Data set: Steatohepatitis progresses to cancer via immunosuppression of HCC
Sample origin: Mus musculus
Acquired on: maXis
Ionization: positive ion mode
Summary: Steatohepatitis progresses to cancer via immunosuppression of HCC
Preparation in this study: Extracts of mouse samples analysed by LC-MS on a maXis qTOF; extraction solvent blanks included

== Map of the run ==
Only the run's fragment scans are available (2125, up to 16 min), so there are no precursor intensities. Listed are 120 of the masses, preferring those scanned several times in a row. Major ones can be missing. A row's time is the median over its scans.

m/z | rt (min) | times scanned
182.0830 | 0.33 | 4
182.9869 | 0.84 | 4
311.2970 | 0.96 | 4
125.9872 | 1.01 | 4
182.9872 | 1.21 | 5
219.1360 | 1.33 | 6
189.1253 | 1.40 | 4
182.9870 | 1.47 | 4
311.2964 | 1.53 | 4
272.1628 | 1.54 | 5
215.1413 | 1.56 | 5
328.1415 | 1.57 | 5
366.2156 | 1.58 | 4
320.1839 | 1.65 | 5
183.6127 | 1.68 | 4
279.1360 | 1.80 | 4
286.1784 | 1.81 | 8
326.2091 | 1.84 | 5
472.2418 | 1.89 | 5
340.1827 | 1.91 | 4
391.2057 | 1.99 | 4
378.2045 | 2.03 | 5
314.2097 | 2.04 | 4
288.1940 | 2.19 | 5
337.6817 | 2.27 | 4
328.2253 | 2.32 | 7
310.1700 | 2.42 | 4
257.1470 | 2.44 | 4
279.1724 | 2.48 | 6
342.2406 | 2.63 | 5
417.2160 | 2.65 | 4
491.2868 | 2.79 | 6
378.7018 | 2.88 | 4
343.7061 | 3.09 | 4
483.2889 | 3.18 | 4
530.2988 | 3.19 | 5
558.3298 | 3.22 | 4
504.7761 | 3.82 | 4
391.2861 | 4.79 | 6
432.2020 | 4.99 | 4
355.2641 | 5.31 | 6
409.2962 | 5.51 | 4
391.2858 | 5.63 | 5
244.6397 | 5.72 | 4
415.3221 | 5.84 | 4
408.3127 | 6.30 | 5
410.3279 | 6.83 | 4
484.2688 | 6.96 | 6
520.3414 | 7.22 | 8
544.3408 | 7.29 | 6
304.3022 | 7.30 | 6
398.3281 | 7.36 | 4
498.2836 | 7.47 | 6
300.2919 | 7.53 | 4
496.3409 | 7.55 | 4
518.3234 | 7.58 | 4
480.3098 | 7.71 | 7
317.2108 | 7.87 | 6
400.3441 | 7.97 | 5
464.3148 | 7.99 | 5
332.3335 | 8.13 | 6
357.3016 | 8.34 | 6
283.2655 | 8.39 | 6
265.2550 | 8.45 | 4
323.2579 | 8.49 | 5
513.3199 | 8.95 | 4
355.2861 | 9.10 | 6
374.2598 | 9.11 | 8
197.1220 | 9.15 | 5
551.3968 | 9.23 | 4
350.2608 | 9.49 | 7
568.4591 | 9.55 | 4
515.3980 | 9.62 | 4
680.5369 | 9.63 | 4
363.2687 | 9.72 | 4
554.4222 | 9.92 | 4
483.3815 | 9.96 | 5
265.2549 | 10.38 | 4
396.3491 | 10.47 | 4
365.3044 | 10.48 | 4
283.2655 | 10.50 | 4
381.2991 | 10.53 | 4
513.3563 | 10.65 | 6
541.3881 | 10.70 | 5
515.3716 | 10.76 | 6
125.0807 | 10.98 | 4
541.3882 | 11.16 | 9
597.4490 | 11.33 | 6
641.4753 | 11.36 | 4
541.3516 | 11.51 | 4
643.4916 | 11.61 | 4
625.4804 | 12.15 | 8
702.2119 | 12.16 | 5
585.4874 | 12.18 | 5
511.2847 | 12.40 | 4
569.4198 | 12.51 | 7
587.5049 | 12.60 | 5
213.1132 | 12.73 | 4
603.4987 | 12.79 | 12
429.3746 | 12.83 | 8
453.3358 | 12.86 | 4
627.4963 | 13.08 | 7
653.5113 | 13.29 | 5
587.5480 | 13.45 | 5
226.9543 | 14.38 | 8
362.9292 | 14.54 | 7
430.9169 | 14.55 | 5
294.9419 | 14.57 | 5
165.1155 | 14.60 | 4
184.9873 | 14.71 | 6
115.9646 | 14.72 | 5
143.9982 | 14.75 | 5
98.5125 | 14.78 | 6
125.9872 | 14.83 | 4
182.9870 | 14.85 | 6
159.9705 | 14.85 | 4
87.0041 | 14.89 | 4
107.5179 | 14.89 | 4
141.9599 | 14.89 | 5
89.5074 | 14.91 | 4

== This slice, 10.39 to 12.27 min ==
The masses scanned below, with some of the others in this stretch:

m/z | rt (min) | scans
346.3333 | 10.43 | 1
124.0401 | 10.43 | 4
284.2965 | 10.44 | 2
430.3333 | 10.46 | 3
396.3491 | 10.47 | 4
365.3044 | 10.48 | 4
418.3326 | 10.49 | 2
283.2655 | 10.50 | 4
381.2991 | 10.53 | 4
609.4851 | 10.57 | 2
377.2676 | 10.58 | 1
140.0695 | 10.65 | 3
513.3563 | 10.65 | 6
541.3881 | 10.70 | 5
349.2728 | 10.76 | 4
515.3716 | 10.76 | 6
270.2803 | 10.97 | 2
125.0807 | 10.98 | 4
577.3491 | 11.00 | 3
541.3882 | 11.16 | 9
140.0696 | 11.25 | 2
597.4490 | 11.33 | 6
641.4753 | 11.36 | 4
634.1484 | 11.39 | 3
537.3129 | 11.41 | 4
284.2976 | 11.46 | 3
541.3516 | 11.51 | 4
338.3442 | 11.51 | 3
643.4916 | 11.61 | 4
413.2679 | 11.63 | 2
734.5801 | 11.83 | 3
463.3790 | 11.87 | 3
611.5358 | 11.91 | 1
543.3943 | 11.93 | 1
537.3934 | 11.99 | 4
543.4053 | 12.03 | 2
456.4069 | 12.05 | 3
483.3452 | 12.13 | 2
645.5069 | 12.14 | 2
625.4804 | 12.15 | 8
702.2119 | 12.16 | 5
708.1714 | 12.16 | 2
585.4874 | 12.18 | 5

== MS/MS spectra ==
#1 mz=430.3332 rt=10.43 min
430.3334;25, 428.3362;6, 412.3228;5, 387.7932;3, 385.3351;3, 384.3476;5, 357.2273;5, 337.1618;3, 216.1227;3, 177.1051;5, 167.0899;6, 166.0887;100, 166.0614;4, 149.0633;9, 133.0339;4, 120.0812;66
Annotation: Ion formula C27H44NO3+; adduct and structure open. A better scan would help confirm this. (p = 0.98).
Fragment ions:
430.3334 C27H44NO3+ precursor
412.3228 C27H42NO2+
166.0887 C9H12NO2+
120.0812 C8H10N+

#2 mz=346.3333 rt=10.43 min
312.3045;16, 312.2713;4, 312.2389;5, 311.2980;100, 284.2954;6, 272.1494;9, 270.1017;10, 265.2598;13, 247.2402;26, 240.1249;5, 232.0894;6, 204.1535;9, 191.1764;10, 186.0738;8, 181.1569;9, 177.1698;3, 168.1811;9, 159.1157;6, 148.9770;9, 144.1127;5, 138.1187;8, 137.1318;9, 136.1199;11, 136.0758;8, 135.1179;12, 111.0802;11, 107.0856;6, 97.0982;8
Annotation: Ion formula probably C20H44NO3+. (p = 0.61).
Fragment ions:
311.2980 C20H39O2+
284.2954 C18H38NO+
137.1318 C10H17+
135.1179 C10H15+
111.0802 C7H11O+
107.0856 C8H11+
Structure candidates for C20H40O3 [M+NH4]+, most likely first:
3-hydroxyeicosanoate, CCCCCCCCCCCCCCCCCC(O)CC(=O)O 0.15
2-hydroxybutyl hexadecanoate, CCCCCCCCCCCCCCCC(=O)OCC(O)CC 0.11
ethyl 3-hydroxyoctadecanoate, CCCCCCCCCCCCCCCC(O)CC(=O)OCC 0.06
ethyl 12-hydroxyoctadecanoate, CCCCCCC(O)CCCCCCCCCCC(=O)OCC 0.06
not listed 0.62

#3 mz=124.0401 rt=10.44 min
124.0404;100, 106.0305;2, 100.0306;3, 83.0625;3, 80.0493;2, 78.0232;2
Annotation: Ion formula probably C6H6NO2+.

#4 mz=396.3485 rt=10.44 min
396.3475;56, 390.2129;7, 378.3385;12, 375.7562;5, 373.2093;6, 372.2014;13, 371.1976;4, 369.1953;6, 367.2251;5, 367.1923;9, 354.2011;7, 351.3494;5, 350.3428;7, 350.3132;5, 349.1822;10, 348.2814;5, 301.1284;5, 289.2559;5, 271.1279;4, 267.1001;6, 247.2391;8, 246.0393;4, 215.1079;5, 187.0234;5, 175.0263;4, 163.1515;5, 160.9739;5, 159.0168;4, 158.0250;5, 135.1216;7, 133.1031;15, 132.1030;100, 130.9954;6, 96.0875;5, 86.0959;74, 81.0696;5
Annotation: A weak lead: FA 18:1 amide of leucine, C24H45NO3, [M+H]+. (p = 0.58).
Fragment ions:
396.3475 C24H46NO3+ precursor
378.3385 C24H44NO2+
350.3428 C23H44NO+
133.1031 C10H13+
132.1030 C6H14NO2+
86.0959 C5H12N+
81.0696 C6H9+

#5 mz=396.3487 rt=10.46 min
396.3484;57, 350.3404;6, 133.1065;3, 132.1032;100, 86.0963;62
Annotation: [M+H]+ of C24H45NO3. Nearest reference: FA 18:1 amide of leucine; the fit is partial. Class: N-acyl amide.
Fragment ions:
396.3484 C24H46NO3+ precursor
350.3404 C23H44NO+
132.1032 C6H14NO2+
86.0963 C5H12N+

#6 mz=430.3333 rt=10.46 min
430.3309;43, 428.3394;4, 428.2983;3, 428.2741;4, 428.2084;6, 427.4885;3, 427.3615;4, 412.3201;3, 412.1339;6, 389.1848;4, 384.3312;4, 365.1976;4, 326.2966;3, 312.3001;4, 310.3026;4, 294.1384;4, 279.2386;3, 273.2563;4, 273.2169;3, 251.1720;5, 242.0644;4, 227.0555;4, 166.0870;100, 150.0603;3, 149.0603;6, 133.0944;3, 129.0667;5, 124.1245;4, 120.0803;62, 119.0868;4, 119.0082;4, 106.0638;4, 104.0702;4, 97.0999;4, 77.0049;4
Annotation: Ion formula C27H44NO3+; adduct and structure open. (p = 1.00).
Fragment ions:
430.3309 C27H44NO3+ precursor
384.3312 C26H42NO+
166.0870 C9H12NO2+
149.0603 C9H9O2+
120.0803 C8H10N+

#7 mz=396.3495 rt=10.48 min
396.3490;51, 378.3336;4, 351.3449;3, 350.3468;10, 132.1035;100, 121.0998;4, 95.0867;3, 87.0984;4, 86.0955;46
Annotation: Tentative: FA 18:1 amide of leucine (C24H45NO3, [M+H]+). Compound class: N-acyl amide.
Fragment ions:
396.3490 C24H46NO3+ precursor
350.3468 C23H44NO+
132.1035 C6H14NO2+
95.0867 C7H11+
86.0955 C5H12N+

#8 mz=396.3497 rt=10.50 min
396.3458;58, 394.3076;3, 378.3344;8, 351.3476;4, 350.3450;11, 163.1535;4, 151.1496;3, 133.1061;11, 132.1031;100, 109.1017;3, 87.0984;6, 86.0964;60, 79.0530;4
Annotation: [M+H]+ of C24H45NO3. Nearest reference: FA 18:1 amide of leucine; the fit is partial. Compound class: N-acyl amide.
Fragment ions:
396.3458 C24H46NO3+ precursor
350.3450 C23H44NO+
151.1496 C11H19+
132.1031 C6H14NO2+
109.1017 C8H13+
86.0964 C5H12N+
79.0530 C6H7+

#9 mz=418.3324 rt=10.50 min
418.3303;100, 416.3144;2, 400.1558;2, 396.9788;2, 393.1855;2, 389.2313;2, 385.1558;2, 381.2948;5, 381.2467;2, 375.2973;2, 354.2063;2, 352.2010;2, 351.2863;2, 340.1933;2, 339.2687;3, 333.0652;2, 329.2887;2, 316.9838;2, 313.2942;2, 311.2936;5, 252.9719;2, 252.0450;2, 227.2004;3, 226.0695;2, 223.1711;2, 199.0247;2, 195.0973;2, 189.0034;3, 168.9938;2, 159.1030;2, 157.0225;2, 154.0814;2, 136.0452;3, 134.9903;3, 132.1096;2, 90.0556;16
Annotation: Appears at about the same time as scan 4, and together they fit one molecule, C24H45NO3, as [M+H]+ there and [M+Na]+ here. Going by this scan only: Ion formula probably C26H44NO3+. A better scan would help confirm this.

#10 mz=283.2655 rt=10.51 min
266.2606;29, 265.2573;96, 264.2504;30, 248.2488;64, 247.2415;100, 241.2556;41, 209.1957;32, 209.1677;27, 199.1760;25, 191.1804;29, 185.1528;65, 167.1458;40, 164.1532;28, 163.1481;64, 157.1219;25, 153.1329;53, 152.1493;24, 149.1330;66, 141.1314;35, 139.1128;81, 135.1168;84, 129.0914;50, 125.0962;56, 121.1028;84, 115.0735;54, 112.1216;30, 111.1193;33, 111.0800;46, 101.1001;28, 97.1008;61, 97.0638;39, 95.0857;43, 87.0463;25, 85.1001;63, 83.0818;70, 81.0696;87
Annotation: Level 3: C18H34O2 | [M+H]+ | FA 18:1 or isomer. Compound class: fatty acid.
Fragment ions:
265.2573 C18H33O+
247.2415 C18H31+
185.1528 C11H21O2+
167.1458 C11H19O+
149.1330 C11H17+
139.1128 C9H15O+
135.1168 C10H15+
129.0914 C7H13O2+
125.0962 C8H13O+
121.1028 C9H13+
111.1193 C8H15+
111.0800 C7H11O+
97.1008 C7H13+
97.0638 C6H9O+
95.0857 C7H11+

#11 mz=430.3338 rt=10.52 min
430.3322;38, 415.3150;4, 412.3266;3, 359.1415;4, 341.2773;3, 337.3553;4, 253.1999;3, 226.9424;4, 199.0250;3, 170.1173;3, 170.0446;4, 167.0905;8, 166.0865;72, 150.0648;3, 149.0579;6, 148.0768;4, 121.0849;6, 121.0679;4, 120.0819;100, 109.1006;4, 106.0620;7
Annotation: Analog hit: FA 17:1 amide of phenylalanine | [M+H]+ | delta +14.0157 | +CH2. Likely C27H43NO3, observed as [M+H]+. The formula is firmer than the structure.
Fragment ions:
430.3322 C27H44NO3+ precursor
166.0865 C9H12NO2+
120.0819 C8H10N+
109.1006 C8H13+

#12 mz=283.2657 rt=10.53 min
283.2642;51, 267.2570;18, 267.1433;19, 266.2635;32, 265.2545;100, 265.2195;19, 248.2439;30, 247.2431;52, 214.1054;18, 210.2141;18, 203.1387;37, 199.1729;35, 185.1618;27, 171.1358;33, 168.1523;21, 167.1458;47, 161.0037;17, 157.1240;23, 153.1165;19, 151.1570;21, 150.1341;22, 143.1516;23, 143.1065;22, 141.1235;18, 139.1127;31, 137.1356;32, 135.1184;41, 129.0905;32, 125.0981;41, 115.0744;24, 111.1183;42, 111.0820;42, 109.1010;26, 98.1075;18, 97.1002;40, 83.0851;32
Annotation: Lipid FA 18:1 (C18H34O2, [M+H]+); chains and positions are not fixed. (p = 0.90).
Fragment ions:
283.2642 C18H35O2+ precursor
265.2545 C18H33O+
247.2431 C18H31+
199.1729 C12H23O2+
167.1458 C11H19O+
157.1240 C9H17O2+
143.1065 C8H15O2+
139.1127 C9H15O+
135.1184 C10H15+
129.0905 C7H13O2+
125.0981 C8H13O+
115.0744 C6H11O2+
111.1183 C8H15+
111.0820 C7H11O+
109.1010 C8H13+
97.1002 C7H13+
83.0851 C6H11+

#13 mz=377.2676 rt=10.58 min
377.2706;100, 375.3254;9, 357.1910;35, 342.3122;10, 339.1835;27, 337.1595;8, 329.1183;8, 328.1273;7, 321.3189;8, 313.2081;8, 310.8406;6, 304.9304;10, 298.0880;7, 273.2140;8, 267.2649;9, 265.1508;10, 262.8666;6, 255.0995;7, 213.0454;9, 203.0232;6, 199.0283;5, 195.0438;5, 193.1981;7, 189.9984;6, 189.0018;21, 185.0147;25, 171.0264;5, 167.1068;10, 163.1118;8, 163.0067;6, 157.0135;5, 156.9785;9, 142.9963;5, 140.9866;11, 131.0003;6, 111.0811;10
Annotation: Ion formula probably C21H38NaO4+. Another ion of the same compound would help confirm this. Some main peaks are unassigned, so the spectrum may be mixed.

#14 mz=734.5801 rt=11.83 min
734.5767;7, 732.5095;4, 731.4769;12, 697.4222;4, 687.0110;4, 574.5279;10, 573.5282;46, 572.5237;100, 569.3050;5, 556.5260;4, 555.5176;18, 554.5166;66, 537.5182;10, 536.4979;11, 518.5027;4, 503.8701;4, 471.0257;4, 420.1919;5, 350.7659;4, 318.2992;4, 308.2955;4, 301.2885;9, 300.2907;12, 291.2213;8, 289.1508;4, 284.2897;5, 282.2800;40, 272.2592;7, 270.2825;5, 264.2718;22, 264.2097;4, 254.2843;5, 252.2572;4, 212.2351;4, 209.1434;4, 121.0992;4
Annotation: Likely formula C40H79NO10 ([M+H]+, ion C40H80NO10+). (p = 0.95). Class: Sphingolipids.
Fragment ions:
734.5767 C40H80NO10+ precursor
572.5237 C34H70NO5+
554.5166 C34H68NO4+
318.2992 C18H40NO3+
308.2955 C20H38NO+
301.2885 C22H37+
300.2907 C18H38NO2+
282.2800 C18H36NO+
272.2592 C16H34NO2+
270.2825 C17H36NO+
264.2718 C18H34N+
254.2843 C17H36N+

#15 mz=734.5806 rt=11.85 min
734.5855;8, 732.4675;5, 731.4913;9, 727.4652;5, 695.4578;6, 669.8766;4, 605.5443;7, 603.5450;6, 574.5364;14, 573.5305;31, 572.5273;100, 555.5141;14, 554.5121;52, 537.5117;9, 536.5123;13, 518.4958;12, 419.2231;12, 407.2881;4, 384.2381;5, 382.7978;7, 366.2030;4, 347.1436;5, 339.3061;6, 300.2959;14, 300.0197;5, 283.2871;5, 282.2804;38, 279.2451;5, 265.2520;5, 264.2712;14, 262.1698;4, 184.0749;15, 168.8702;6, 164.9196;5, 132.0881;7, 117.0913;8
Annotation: Likely formula C40H79NO10 ([M+H]+, ion C40H80NO10+). (p = 0.95). Class: Sphingolipids.
Fragment ions:
734.5855 C40H80NO10+ precursor
605.5443 C35H73O7+
572.5273 C34H70NO5+
554.5121 C34H68NO4+
537.5117 C38H65O+
536.5123 C34H66NO3+
339.3061 C25H39+
282.2804 C18H36NO+
265.2520 C18H33O+
264.2712 C18H34N+
117.0913 C6H13O2+

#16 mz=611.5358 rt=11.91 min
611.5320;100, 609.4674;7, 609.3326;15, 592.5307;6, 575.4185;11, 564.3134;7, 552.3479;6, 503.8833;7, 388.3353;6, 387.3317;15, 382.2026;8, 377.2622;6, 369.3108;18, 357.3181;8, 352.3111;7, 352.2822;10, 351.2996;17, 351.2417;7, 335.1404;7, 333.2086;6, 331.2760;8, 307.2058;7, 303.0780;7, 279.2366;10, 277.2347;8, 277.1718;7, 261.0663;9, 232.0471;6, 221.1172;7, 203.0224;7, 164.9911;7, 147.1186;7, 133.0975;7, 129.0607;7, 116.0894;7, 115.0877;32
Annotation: Ion formula C36H71N2O5+; adduct and structure open. A better scan would help confirm this.

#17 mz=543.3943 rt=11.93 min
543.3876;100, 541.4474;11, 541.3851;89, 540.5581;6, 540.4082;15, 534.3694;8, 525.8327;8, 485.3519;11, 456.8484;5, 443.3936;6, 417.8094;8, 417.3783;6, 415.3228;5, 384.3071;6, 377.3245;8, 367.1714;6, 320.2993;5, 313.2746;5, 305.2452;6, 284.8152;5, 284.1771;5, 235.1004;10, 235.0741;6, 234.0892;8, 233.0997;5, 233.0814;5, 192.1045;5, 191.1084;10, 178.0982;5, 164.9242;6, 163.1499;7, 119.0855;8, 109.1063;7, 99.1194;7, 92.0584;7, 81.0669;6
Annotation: By mass alone: 163.1499 C12H19+, 99.1194 C7H15+. No formula scored well. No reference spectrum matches.

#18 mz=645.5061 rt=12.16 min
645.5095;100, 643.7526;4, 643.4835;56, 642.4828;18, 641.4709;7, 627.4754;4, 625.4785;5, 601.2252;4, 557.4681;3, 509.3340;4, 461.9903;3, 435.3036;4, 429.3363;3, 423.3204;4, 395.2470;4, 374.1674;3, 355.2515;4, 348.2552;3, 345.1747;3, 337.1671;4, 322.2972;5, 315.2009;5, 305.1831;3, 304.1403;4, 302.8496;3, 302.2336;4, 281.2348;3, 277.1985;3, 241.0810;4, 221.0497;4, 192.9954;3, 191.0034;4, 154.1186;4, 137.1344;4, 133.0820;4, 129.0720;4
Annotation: Ion formula probably C40H69O6+. A better scan would help confirm this.

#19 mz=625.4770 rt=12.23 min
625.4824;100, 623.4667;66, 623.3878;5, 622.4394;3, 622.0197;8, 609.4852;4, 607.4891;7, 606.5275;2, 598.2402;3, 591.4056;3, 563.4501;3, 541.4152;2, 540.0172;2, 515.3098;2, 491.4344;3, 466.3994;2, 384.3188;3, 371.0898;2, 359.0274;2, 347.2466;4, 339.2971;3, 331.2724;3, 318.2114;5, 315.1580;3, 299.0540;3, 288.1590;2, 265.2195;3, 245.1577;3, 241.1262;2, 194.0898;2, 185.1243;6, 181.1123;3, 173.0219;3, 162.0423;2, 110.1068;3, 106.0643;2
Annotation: Ion formula probably C38H66NaO5+. Another ion of the same compound would help confirm this.

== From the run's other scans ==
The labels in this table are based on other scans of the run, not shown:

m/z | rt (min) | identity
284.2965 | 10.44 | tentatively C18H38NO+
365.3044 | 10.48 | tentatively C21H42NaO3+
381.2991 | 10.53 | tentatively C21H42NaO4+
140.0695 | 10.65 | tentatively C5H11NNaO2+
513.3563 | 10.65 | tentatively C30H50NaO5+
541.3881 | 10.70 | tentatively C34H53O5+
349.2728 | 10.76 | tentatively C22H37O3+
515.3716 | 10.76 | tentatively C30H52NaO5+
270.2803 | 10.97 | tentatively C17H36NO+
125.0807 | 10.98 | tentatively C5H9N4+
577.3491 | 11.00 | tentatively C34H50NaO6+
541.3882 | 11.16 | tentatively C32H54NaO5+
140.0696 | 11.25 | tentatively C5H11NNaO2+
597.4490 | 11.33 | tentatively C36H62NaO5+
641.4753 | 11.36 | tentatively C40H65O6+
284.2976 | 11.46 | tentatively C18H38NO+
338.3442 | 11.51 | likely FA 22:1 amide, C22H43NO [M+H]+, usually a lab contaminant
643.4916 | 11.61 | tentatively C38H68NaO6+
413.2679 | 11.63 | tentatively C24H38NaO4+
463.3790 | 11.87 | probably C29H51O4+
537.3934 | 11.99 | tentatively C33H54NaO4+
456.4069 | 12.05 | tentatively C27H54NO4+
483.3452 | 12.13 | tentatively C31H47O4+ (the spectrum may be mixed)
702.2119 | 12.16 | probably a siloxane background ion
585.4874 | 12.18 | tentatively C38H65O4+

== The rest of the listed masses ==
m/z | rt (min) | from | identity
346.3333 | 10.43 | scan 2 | tentatively C20H44NO3+
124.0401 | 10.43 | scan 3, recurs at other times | tentatively C6H6NO2+ (perhaps background, or a peak's tail)
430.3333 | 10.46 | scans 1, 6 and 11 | probably C27H43NO3 [M+H]+
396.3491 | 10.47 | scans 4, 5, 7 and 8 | tentatively FA 18:1 amide of leucine, C24H45NO3 [M+H]+
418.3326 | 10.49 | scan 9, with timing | tentatively C26H44NO3+, though it may just be [M+Na]+ of the molecule that gives 396.3491 (tentatively FA 18:1 amide of leucine)
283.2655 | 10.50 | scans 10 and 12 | FA 18:1, C18H34O2 [M+H]+
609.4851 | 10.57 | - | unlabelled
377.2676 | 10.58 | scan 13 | tentatively C21H38NaO4+ (the spectrum may be mixed)
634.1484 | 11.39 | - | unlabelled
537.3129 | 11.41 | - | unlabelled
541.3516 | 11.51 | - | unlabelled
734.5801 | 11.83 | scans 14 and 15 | probably C40H79NO10 [M+H]+
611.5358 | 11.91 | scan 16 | probably C36H71N2O5+
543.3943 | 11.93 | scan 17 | unlabelled
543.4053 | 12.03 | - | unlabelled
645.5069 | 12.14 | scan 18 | tentatively C40H69O6+
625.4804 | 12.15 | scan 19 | tentatively C38H66NaO5+
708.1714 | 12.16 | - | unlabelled